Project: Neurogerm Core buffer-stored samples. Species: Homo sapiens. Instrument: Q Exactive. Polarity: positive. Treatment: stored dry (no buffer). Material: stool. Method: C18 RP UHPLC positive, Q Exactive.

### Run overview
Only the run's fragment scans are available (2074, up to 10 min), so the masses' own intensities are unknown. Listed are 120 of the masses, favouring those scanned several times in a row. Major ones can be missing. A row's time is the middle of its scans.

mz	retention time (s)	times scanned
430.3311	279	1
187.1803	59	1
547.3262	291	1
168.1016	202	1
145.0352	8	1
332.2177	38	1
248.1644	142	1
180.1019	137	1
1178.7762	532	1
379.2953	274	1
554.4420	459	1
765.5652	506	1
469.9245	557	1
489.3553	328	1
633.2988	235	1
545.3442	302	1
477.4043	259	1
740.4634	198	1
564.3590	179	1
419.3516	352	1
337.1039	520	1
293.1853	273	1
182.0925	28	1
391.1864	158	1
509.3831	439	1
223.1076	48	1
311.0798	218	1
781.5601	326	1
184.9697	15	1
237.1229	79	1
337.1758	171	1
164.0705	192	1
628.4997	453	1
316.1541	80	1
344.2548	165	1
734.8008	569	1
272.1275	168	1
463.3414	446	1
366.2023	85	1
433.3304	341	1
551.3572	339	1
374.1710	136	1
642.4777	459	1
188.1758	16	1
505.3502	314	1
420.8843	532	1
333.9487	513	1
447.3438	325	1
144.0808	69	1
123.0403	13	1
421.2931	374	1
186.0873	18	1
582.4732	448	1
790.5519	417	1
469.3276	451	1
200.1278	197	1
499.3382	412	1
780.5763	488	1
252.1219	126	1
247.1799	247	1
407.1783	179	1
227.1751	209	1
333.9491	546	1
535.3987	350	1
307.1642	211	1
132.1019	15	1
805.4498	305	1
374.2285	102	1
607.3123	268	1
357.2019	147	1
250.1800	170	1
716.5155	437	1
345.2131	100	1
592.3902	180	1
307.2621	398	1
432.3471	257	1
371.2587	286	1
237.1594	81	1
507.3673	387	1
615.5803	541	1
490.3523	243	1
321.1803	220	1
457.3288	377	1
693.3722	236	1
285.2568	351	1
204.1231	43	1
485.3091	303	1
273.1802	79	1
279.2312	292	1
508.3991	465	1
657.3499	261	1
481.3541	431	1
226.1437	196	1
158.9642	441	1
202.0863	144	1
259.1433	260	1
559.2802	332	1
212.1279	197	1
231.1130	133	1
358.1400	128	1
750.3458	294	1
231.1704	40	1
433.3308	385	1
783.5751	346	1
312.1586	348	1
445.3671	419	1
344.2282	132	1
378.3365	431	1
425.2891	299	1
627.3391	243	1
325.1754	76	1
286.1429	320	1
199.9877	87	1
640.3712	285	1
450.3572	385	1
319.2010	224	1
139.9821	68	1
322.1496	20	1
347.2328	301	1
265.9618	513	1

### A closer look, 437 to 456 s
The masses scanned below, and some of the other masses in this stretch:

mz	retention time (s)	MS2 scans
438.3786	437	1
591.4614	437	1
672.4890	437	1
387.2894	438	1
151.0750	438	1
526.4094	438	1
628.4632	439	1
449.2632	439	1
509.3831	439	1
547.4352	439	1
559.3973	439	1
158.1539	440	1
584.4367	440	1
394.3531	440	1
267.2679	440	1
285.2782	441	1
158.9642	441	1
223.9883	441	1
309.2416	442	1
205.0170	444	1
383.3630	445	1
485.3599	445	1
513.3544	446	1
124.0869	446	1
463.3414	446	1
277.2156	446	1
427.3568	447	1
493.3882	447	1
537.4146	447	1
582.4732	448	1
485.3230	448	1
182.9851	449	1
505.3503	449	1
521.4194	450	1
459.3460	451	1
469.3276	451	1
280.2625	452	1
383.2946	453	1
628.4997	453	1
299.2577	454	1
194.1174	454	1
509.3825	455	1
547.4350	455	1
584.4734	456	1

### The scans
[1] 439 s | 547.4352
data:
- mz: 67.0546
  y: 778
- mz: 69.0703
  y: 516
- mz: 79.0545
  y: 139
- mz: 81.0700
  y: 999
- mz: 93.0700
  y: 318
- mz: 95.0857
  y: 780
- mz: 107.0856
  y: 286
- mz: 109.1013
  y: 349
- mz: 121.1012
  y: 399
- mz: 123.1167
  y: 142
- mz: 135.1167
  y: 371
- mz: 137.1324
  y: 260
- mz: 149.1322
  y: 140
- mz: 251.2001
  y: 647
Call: Composition C34H59O5+; not identified further.
Assigned peaks: 67.0546 = C5H7+; 69.0703 = C5H9+; 79.0545 = C6H7+; 81.0700 = C6H9+; 93.0700 = C7H9+; 95.0857 = C7H11+; 107.0856 = C8H11+; 109.1013 = C8H13+; 121.1012 = C9H13+; 123.1167 = C9H15+; 135.1167 = C10H15+; 137.1324 = C10H17+; 149.1322 = C11H17+; 251.2001 = C16H27O2+

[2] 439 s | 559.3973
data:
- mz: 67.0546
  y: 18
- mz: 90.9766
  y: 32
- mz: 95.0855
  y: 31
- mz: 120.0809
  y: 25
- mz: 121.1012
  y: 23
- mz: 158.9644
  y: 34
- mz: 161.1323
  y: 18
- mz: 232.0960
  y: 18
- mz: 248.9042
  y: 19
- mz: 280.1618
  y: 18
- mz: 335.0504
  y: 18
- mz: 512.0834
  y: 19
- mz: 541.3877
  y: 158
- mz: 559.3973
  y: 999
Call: Mass differences fit H2O to 541.3877. Fragments with one fitting formula: 161.1323 C12H17+, 121.1012 C9H13+, 120.0809 C8H10N+, 95.0855 C7H11+, 67.0546 C5H7+.

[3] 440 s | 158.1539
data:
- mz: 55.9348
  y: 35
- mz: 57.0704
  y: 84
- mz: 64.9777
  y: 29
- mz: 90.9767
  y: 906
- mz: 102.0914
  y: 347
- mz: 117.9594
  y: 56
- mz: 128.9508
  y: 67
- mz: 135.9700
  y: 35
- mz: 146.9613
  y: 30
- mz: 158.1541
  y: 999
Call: Likely formula C9H19NO ([M+H]+, ion C9H20NO+).

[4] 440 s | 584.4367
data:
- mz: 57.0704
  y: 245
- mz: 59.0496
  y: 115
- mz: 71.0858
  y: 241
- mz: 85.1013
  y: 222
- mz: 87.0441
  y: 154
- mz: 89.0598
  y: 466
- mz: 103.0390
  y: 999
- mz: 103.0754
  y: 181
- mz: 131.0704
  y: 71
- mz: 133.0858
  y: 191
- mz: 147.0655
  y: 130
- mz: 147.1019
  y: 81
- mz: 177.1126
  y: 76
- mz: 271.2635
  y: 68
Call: Likely formula C29H58O10 ([M+NH4]+, ion C29H62NO10+).
Assigned peaks: 57.0704 = C4H9+; 59.0496 = C3H7O+; 71.0858 = C5H11+; 85.1013 = C6H13+; 87.0441 = C4H7O2+; 89.0598 = C4H9O2+; 103.0390 = C4H7O3+; 103.0754 = C5H11O2+; 131.0704 = C6H11O3+; 133.0858 = C6H13O3+; 147.0655 = C6H11O4+; 147.1019 = C7H15O3+; 177.1126 = C8H17O4+; 271.2635 = C17H35O2+
Structure candidates for C29H58O10 [M+NH4]+, most likely first: CCCCCCCCCCCCCOCCOCCOCCOCCOCCOCCOCCOCC(=O)O 50%; other 50%

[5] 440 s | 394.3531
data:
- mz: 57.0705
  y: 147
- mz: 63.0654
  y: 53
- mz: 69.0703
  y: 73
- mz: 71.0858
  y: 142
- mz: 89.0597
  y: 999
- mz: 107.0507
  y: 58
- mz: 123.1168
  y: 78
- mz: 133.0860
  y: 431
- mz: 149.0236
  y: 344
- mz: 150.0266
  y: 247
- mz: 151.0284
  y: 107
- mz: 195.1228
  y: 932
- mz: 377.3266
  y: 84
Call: Fragments with one fitting formula: 133.0860 C6H13O3+, 123.1168 C9H15+, 89.0597 C4H9O2+, 71.0858 C5H11+, 69.0703 C5H9+, 57.0705 C4H9+.

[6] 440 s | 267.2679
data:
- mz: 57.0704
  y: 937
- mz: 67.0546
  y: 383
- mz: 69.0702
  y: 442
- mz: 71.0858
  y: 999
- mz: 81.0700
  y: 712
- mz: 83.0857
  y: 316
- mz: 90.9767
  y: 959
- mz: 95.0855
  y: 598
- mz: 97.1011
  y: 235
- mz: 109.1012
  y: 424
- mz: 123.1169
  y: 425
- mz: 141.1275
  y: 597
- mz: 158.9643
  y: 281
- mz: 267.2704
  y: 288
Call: Composition C18H35O+; not identified further.
Assigned peaks: 57.0704 = C4H9+; 67.0546 = C5H7+; 69.0702 = C5H9+; 71.0858 = C5H11+; 81.0700 = C6H9+; 83.0857 = C6H11+; 95.0855 = C7H11+; 97.1011 = C7H13+; 109.1012 = C8H13+; 123.1169 = C9H15+; 141.1275 = C9H17O+; 267.2704 = precursor

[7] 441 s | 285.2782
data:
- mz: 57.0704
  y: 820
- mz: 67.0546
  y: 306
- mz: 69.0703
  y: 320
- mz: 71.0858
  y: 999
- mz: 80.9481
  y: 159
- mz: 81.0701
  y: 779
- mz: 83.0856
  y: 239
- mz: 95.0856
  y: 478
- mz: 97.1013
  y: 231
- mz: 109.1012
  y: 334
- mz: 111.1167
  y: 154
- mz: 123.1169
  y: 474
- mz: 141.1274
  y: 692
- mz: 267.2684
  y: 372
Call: Likely formula C18H36O2 ([M+H]+, ion C18H37O2+).
Assigned peaks: 57.0704 = C4H9+; 67.0546 = C5H7+; 69.0703 = C5H9+; 71.0858 = C5H11+; 81.0701 = C6H9+; 83.0856 = C6H11+; 95.0856 = C7H11+; 97.1013 = C7H13+; 109.1012 = C8H13+; 111.1167 = C8H15+; 123.1169 = C9H15+; 141.1274 = C9H17O+; 267.2684 = C18H35O+ (loss of H2O)

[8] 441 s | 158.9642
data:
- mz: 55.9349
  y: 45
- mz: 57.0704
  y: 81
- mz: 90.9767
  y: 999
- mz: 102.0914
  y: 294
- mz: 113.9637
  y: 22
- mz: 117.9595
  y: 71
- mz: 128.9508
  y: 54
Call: Likely salt cluster ion. This scan alone may not settle the call.

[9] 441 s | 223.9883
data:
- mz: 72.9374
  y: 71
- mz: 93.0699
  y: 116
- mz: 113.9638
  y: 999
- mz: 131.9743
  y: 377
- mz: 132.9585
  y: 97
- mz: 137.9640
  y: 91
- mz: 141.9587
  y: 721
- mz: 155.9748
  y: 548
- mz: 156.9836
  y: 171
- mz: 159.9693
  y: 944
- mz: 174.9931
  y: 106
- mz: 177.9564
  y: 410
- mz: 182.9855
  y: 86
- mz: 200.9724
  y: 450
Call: Likely inorganic or metal-containing ion.

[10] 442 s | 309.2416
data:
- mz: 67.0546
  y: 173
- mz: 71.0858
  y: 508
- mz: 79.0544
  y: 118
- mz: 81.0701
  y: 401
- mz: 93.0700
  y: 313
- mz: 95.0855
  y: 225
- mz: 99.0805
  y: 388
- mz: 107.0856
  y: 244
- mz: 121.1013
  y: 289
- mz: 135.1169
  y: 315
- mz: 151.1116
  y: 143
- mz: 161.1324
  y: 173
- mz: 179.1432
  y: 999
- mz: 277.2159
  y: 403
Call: Tentatively the lipid FA 18:3;O methyl ester (C19H32O3, [M+H]+).
Assigned peaks: 67.0546 = C5H7+; 71.0858 = C5H11+; 79.0544 = C6H7+; 81.0701 = C6H9+; 93.0700 = C7H9+; 95.0855 = C7H11+; 99.0805 = C6H11O+; 107.0856 = C8H11+; 121.1013 = C9H13+; 135.1169 = C10H15+; 151.1116 = C10H15O+; 161.1324 = C12H17+; 179.1432 = C12H19O+; 277.2159 = C18H29O2+ (loss of CH4O)

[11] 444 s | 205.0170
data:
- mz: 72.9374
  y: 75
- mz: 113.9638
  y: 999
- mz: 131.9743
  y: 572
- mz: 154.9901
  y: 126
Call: Likely inorganic or metal-containing ion.

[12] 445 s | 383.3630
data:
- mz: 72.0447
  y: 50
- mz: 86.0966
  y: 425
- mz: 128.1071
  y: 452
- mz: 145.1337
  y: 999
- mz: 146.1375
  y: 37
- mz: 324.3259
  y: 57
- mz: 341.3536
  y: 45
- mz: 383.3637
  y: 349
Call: Likely formula C23H46N2O2 ([M+H]+, ion C23H47N2O2+).
Assigned peaks: 72.0447 = C3H6NO+; 86.0966 = C5H12N+; 128.1071 = C7H14NO+; 145.1337 = C7H17N2O+; 324.3259 = C21H42NO+ (loss of C2H5NO); 341.3536 = C21H45N2O+ (loss of C2H2O); 383.3637 = precursor
Structure candidates for C23H46N2O2 [M+H]+, most likely first: CCCCCCCCCCCCCCCC(=O)NCCCCCNC(C)=O (in silico) 19%; other 81%

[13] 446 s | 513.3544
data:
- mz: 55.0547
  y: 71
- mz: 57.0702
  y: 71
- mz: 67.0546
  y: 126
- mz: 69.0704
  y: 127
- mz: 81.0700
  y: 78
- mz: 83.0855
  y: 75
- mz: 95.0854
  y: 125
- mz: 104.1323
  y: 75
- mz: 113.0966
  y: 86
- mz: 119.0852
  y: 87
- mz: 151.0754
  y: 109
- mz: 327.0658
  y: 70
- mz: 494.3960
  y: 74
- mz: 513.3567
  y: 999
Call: Ion formula probably C30H50NaO5+. Another ion of the same compound would help confirm this.
Assigned peaks: 55.0547 = C4H7+; 57.0702 = C4H9+; 67.0546 = C5H7+; 69.0704 = C5H9+; 81.0700 = C6H9+; 83.0855 = C6H11+; 95.0854 = C7H11+; 113.0966 = C7H13O+; 119.0852 = C9H11+; 151.0754 = C9H11O2+; 513.3567 = precursor

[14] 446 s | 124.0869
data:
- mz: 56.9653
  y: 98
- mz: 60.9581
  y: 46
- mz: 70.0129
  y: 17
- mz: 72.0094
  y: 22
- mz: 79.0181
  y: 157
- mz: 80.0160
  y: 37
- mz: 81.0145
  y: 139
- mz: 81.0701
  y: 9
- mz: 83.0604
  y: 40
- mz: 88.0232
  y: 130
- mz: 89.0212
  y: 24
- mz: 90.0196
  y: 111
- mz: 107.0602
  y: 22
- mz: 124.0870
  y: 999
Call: Ion formula probably C6H10N3+.

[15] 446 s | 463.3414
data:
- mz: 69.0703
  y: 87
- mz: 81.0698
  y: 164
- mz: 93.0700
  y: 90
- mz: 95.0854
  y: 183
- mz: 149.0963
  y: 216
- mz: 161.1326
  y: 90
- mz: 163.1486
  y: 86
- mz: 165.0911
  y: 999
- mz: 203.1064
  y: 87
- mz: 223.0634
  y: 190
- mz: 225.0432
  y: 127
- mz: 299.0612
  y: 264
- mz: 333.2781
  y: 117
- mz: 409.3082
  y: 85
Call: Likely formula C28H46O5 ([M+H]+, ion C28H47O5+).
Assigned peaks: 69.0703 = C5H9+; 81.0698 = C6H9+; 93.0700 = C7H9+; 95.0854 = C7H11+; 149.0963 = C10H13O+; 161.1326 = C12H17+; 163.1486 = C12H19+; 165.0911 = C10H13O2+; 203.1064 = C13H15O2+; 333.2781 = C22H37O2+; 409.3082 = C28H41O2+ (loss of 3 H2O)

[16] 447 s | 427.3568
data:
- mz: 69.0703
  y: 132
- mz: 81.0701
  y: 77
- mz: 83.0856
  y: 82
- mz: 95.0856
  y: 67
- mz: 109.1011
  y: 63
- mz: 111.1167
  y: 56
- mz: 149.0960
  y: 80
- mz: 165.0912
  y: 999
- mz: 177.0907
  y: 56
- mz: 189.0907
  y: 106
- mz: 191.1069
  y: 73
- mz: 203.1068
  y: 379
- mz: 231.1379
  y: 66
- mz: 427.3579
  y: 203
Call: Composition C29H47O2+; not identified further. Class: Prenol lipids.
Assigned peaks: 69.0703 = C5H9+; 81.0701 = C6H9+; 83.0856 = C6H11+; 95.0856 = C7H11+; 109.1011 = C8H13+; 111.1167 = C8H15+; 149.0960 = C10H13O+; 165.0912 = C10H13O2+; 177.0907 = C11H13O2+; 189.0907 = C12H13O2+; 191.1069 = C12H15O2+; 203.1068 = C13H15O2+; 231.1379 = C15H19O2+; 427.3579 = precursor

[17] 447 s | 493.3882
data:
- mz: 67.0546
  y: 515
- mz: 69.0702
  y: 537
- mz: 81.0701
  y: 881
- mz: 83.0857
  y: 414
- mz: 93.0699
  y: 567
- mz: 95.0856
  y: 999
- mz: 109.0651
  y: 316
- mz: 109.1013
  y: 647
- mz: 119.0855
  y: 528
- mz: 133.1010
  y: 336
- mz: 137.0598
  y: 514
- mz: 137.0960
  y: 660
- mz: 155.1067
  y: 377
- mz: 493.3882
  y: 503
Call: Level 4: C30H53O5+.
Assigned peaks: 67.0546 = C5H7+; 69.0702 = C5H9+; 81.0701 = C6H9+; 83.0857 = C6H11+; 93.0699 = C7H9+; 95.0856 = C7H11+; 109.0651 = C7H9O+; 109.1013 = C8H13+; 119.0855 = C9H11+; 133.1010 = C10H13+; 137.0598 = C8H9O2+; 137.0960 = C9H13O+; 155.1067 = C9H15O2+; 493.3882 = precursor

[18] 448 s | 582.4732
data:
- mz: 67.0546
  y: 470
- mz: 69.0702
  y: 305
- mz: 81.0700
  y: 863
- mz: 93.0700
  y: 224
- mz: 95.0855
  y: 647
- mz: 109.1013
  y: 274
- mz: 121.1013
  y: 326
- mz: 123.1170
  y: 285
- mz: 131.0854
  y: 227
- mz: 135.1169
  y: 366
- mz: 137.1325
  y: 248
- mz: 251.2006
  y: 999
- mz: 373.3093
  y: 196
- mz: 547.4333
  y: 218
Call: Likely formula C34H60O6 ([M+NH4]+, ion C34H64NO6+).
Assigned peaks: 67.0546 = C5H7+; 69.0702 = C5H9+; 81.0700 = C6H9+; 93.0700 = C7H9+; 95.0855 = C7H11+; 109.1013 = C8H13+; 121.1013 = C9H13+; 123.1170 = C9H15+; 131.0854 = C10H11+; 135.1169 = C10H15+; 137.1325 = C10H17+; 251.2006 = C16H27O2+; 547.4333 = C34H59O5+ (loss of H2O + NH3)

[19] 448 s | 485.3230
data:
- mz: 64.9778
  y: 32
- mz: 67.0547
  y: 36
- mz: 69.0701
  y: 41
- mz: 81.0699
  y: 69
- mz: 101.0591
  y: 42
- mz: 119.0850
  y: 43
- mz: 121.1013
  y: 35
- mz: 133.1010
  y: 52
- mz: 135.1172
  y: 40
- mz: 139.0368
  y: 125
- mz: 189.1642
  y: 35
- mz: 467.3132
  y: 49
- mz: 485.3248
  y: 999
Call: Elutes with scan 15, and the two masses fit one molecule, C28H46O5, as [M+H]+ there and [M+Na]+ here. That would make the ion C28H46NaO5+.
Assigned peaks: 67.0547 = C5H7+; 69.0701 = C5H9+; 81.0699 = C6H9+; 101.0591 = C5H9O2+; 119.0850 = C9H11+; 121.1013 = C9H13+; 133.1010 = C10H13+; 135.1172 = C10H15+; 139.0368 = C5H8NaO3+; 189.1642 = C14H21+; 467.3132 = C28H44NaO4+ (loss of H2O); 485.3248 = precursor

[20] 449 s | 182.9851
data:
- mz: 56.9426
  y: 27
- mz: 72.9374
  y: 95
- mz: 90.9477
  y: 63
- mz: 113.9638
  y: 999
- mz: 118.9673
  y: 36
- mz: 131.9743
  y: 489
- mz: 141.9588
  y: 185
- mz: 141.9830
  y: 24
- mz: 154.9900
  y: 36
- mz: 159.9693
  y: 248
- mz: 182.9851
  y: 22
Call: Likely inorganic or metal-containing ion.

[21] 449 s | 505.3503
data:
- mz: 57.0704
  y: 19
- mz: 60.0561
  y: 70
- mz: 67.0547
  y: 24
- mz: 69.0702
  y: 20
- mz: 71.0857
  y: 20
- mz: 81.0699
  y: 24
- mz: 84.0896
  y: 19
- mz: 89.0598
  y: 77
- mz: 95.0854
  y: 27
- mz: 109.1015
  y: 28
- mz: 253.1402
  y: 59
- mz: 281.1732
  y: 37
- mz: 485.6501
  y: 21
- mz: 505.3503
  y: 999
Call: Ion formula probably C28H50NaO6+. This scan alone may not settle the call.
Assigned peaks: 57.0704 = C4H9+; 67.0547 = C5H7+; 69.0702 = C5H9+; 71.0857 = C5H11+; 81.0699 = C6H9+; 95.0854 = C7H11+; 109.1015 = C8H13+; 253.1402 = C12H22NaO4+; 281.1732 = C14H26NaO4+; 505.3503 = precursor

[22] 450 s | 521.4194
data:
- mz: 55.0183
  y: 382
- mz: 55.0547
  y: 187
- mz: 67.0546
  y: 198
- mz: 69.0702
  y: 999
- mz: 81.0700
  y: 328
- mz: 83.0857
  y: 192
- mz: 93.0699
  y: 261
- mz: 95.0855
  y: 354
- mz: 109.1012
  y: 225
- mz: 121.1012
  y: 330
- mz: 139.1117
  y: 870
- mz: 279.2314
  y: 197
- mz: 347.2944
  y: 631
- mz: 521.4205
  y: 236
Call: Likely formula C32H56O5 ([M+H]+, ion C32H57O5+).
Assigned peaks: 55.0183 = C3H3O+; 55.0547 = C4H7+; 67.0546 = C5H7+; 69.0702 = C5H9+; 81.0700 = C6H9+; 83.0857 = C6H11+; 93.0699 = C7H9+; 95.0855 = C7H11+; 109.1012 = C8H13+; 121.1012 = C9H13+; 139.1117 = C9H15O+; 279.2314 = C18H31O2+; 347.2944 = C23H39O2+; 521.4205 = precursor

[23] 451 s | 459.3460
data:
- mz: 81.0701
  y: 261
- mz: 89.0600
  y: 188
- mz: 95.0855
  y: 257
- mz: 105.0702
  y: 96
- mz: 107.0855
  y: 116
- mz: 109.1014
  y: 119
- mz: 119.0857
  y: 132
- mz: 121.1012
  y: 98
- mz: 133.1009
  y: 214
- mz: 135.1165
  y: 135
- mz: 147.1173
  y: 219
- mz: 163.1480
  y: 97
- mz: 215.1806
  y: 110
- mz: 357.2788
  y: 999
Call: Ion formula probably C29H47O4+.
Assigned peaks: 81.0701 = C6H9+; 95.0855 = C7H11+; 105.0702 = C8H9+; 107.0855 = C8H11+; 109.1014 = C8H13+; 119.0857 = C9H11+; 121.1012 = C9H13+; 133.1009 = C10H13+; 135.1165 = C10H15+; 147.1173 = C11H15+; 163.1480 = C12H19+; 357.2788 = C24H37O2+

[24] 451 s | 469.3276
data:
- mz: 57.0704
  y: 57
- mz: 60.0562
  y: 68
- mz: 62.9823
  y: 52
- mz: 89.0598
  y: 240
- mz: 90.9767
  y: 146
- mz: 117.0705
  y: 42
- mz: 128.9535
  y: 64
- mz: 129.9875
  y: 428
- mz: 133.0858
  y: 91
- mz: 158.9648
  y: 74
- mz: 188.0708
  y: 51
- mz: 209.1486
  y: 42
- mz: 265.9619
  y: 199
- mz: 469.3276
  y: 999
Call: Ion formula probably C28H46NaO4+. The call may need more than this one scan.

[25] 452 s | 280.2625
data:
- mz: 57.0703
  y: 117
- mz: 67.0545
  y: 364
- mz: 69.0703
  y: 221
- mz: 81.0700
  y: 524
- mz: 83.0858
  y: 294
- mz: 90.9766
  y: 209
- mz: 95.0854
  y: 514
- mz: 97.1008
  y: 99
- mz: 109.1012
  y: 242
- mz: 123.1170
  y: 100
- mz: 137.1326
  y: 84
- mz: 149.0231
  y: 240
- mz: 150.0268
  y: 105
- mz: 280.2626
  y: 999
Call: Composition C18H34NO+; not identified further.
Assigned peaks: 57.0703 = C4H9+; 67.0545 = C5H7+; 69.0703 = C5H9+; 81.0700 = C6H9+; 83.0858 = C6H11+; 95.0854 = C7H11+; 97.1008 = C7H13+; 109.1012 = C8H13+; 123.1170 = C9H15+; 137.1326 = C10H17+; 280.2626 = precursor

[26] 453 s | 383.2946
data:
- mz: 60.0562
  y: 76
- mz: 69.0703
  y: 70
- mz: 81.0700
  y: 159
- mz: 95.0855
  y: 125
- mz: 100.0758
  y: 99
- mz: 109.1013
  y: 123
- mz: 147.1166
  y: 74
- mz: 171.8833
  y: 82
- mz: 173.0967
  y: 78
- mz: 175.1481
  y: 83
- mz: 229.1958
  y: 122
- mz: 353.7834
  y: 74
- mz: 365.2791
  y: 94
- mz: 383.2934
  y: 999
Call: Composition C26H39O2+; not identified further.
Assigned peaks: 69.0703 = C5H9+; 81.0700 = C6H9+; 95.0855 = C7H11+; 109.1013 = C8H13+; 147.1166 = C11H15+; 173.0967 = C12H13O+; 175.1481 = C13H19+; 229.1958 = C17H25+; 383.2934 = precursor
Structure candidates for C26H40O3 [M+H-H2O]+, most likely first: Inecalcitol, CC(CC#CC(C)(C)O)C1CCC2C(=CC=C3CC(O)CC(O)C3)CCCC21C 19%; CC(C)CC=CCC1CCC2C1(C)CCC1C23C=CC2(CC(O)CCC12C)OO3 6%; other 75%

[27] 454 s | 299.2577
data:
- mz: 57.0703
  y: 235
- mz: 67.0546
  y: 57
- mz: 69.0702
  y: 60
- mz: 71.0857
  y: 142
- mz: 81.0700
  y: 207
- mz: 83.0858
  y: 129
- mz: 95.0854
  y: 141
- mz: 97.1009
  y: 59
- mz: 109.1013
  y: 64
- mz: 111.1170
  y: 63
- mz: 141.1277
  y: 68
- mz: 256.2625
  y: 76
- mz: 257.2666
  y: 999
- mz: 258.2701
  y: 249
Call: Composition C18H35O3+; not identified further. Some main peaks are unassigned, so the spectrum may be mixed.

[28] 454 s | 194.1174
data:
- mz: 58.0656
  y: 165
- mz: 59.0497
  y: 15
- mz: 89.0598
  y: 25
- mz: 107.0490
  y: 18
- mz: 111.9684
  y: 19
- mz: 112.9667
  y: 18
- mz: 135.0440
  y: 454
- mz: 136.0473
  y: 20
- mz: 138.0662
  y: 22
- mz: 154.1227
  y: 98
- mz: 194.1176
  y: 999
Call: Tentatively (4-carboxyphenyl)methyl-trimethylazanium, C[N+](C)(C)Cc1ccc(C(=O)O)cc1 (C11H16NO2, [M]+).
Assigned peaks: 58.0656 = C3H8N+; 107.0490 = C7H7O+ (loss of C4H9NO); 135.0440 = C8H7O2+ (loss of C3H9N); 194.1176 = precursor
Structure candidates for C11H16NO2 [M]+, most likely first: (4-carboxyphenyl)methyl-trimethylazanium, C[N+](C)(C)Cc1ccc(C(=O)O)cc1 56%; (3-carboxyphenyl)methyl-trimethylazanium, C[N+](C)(C)Cc1cccc(C(=O)O)c1 6%; other 38%

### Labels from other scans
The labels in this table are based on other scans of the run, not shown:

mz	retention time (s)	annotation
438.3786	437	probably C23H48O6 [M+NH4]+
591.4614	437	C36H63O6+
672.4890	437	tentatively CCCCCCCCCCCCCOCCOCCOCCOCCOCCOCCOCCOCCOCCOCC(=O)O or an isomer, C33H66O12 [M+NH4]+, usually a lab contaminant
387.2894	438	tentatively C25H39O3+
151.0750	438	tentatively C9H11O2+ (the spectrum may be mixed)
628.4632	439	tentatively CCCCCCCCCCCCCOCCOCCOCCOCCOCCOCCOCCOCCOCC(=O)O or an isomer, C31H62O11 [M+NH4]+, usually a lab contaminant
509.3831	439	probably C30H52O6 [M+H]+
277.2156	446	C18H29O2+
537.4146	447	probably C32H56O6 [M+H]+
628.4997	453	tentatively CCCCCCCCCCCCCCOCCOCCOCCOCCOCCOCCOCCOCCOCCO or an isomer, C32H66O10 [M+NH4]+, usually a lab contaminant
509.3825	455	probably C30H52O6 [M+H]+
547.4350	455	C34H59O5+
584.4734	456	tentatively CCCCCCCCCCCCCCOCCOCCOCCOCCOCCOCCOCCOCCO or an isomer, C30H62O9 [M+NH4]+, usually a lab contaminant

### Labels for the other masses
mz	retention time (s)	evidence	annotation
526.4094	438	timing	probably [M+NH4]+ of the molecule that gives 509.3831 (C30H52O6)
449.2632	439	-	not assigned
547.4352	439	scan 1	C34H59O5+
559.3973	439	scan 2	not assigned
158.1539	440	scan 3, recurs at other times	probably C9H19NO [M+H]+ (perhaps background, or a peak's tail)
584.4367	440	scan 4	probably C29H58O10 [M+NH4]+
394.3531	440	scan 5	not assigned
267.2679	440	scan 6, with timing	probably [M+H-H2O]+ of the molecule that gives 285.2782 (C18H36O2)
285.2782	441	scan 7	probably C18H36O2 [M+H]+
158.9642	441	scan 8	probably a salt cluster ion
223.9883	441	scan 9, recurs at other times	probably an inorganic or metal-containing ion (perhaps background, or a peak's tail)
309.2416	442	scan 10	tentatively FA 18:3;O methyl ester, C19H32O3 [M+H]+
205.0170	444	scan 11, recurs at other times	probably an inorganic or metal-containing ion (perhaps background, or a peak's tail)
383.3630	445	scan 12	probably C23H46N2O2 [M+H]+
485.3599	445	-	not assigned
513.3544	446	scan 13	tentatively C30H50NaO5+
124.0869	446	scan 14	tentatively C6H10N3+
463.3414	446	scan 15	probably C28H46O5 [M+H]+
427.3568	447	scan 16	C29H47O2+
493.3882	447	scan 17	C30H53O5+
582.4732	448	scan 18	probably C34H60O6 [M+NH4]+
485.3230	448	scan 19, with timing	probably [M+Na]+ of the molecule that gives 463.3414 (C28H46O5)
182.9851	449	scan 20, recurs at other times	probably an inorganic or metal-containing ion (perhaps background, or a peak's tail)
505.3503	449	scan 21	tentatively C28H50NaO6+
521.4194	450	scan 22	probably C32H56O5 [M+H]+
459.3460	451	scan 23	tentatively C29H47O4+
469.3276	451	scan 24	tentatively C28H46NaO4+
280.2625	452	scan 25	C18H34NO+
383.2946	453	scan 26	C26H39O2+
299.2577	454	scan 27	probably C18H35O3+ (the spectrum may be mixed)
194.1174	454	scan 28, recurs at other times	tentatively (4-carboxyphenyl)methyl-trimethylazanium, C11H16NO2 [M]+, usually a lab contaminant (perhaps background, or a peak's tail)

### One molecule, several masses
- At 439 s, 2 masses probably come from one molecule, C30H52O6: 509.3831 [M+H]+ and 526.4094 [M+NH4]+.
- At 441 s, 2 masses probably come from one molecule, C18H36O2: 285.2782 [M+H]+ and 267.2679 [M+H-H2O]+.
- At 446 s, 2 masses probably come from one molecule, C28H46O5: 463.3414 [M+H]+ and 485.3230 [M+Na]+.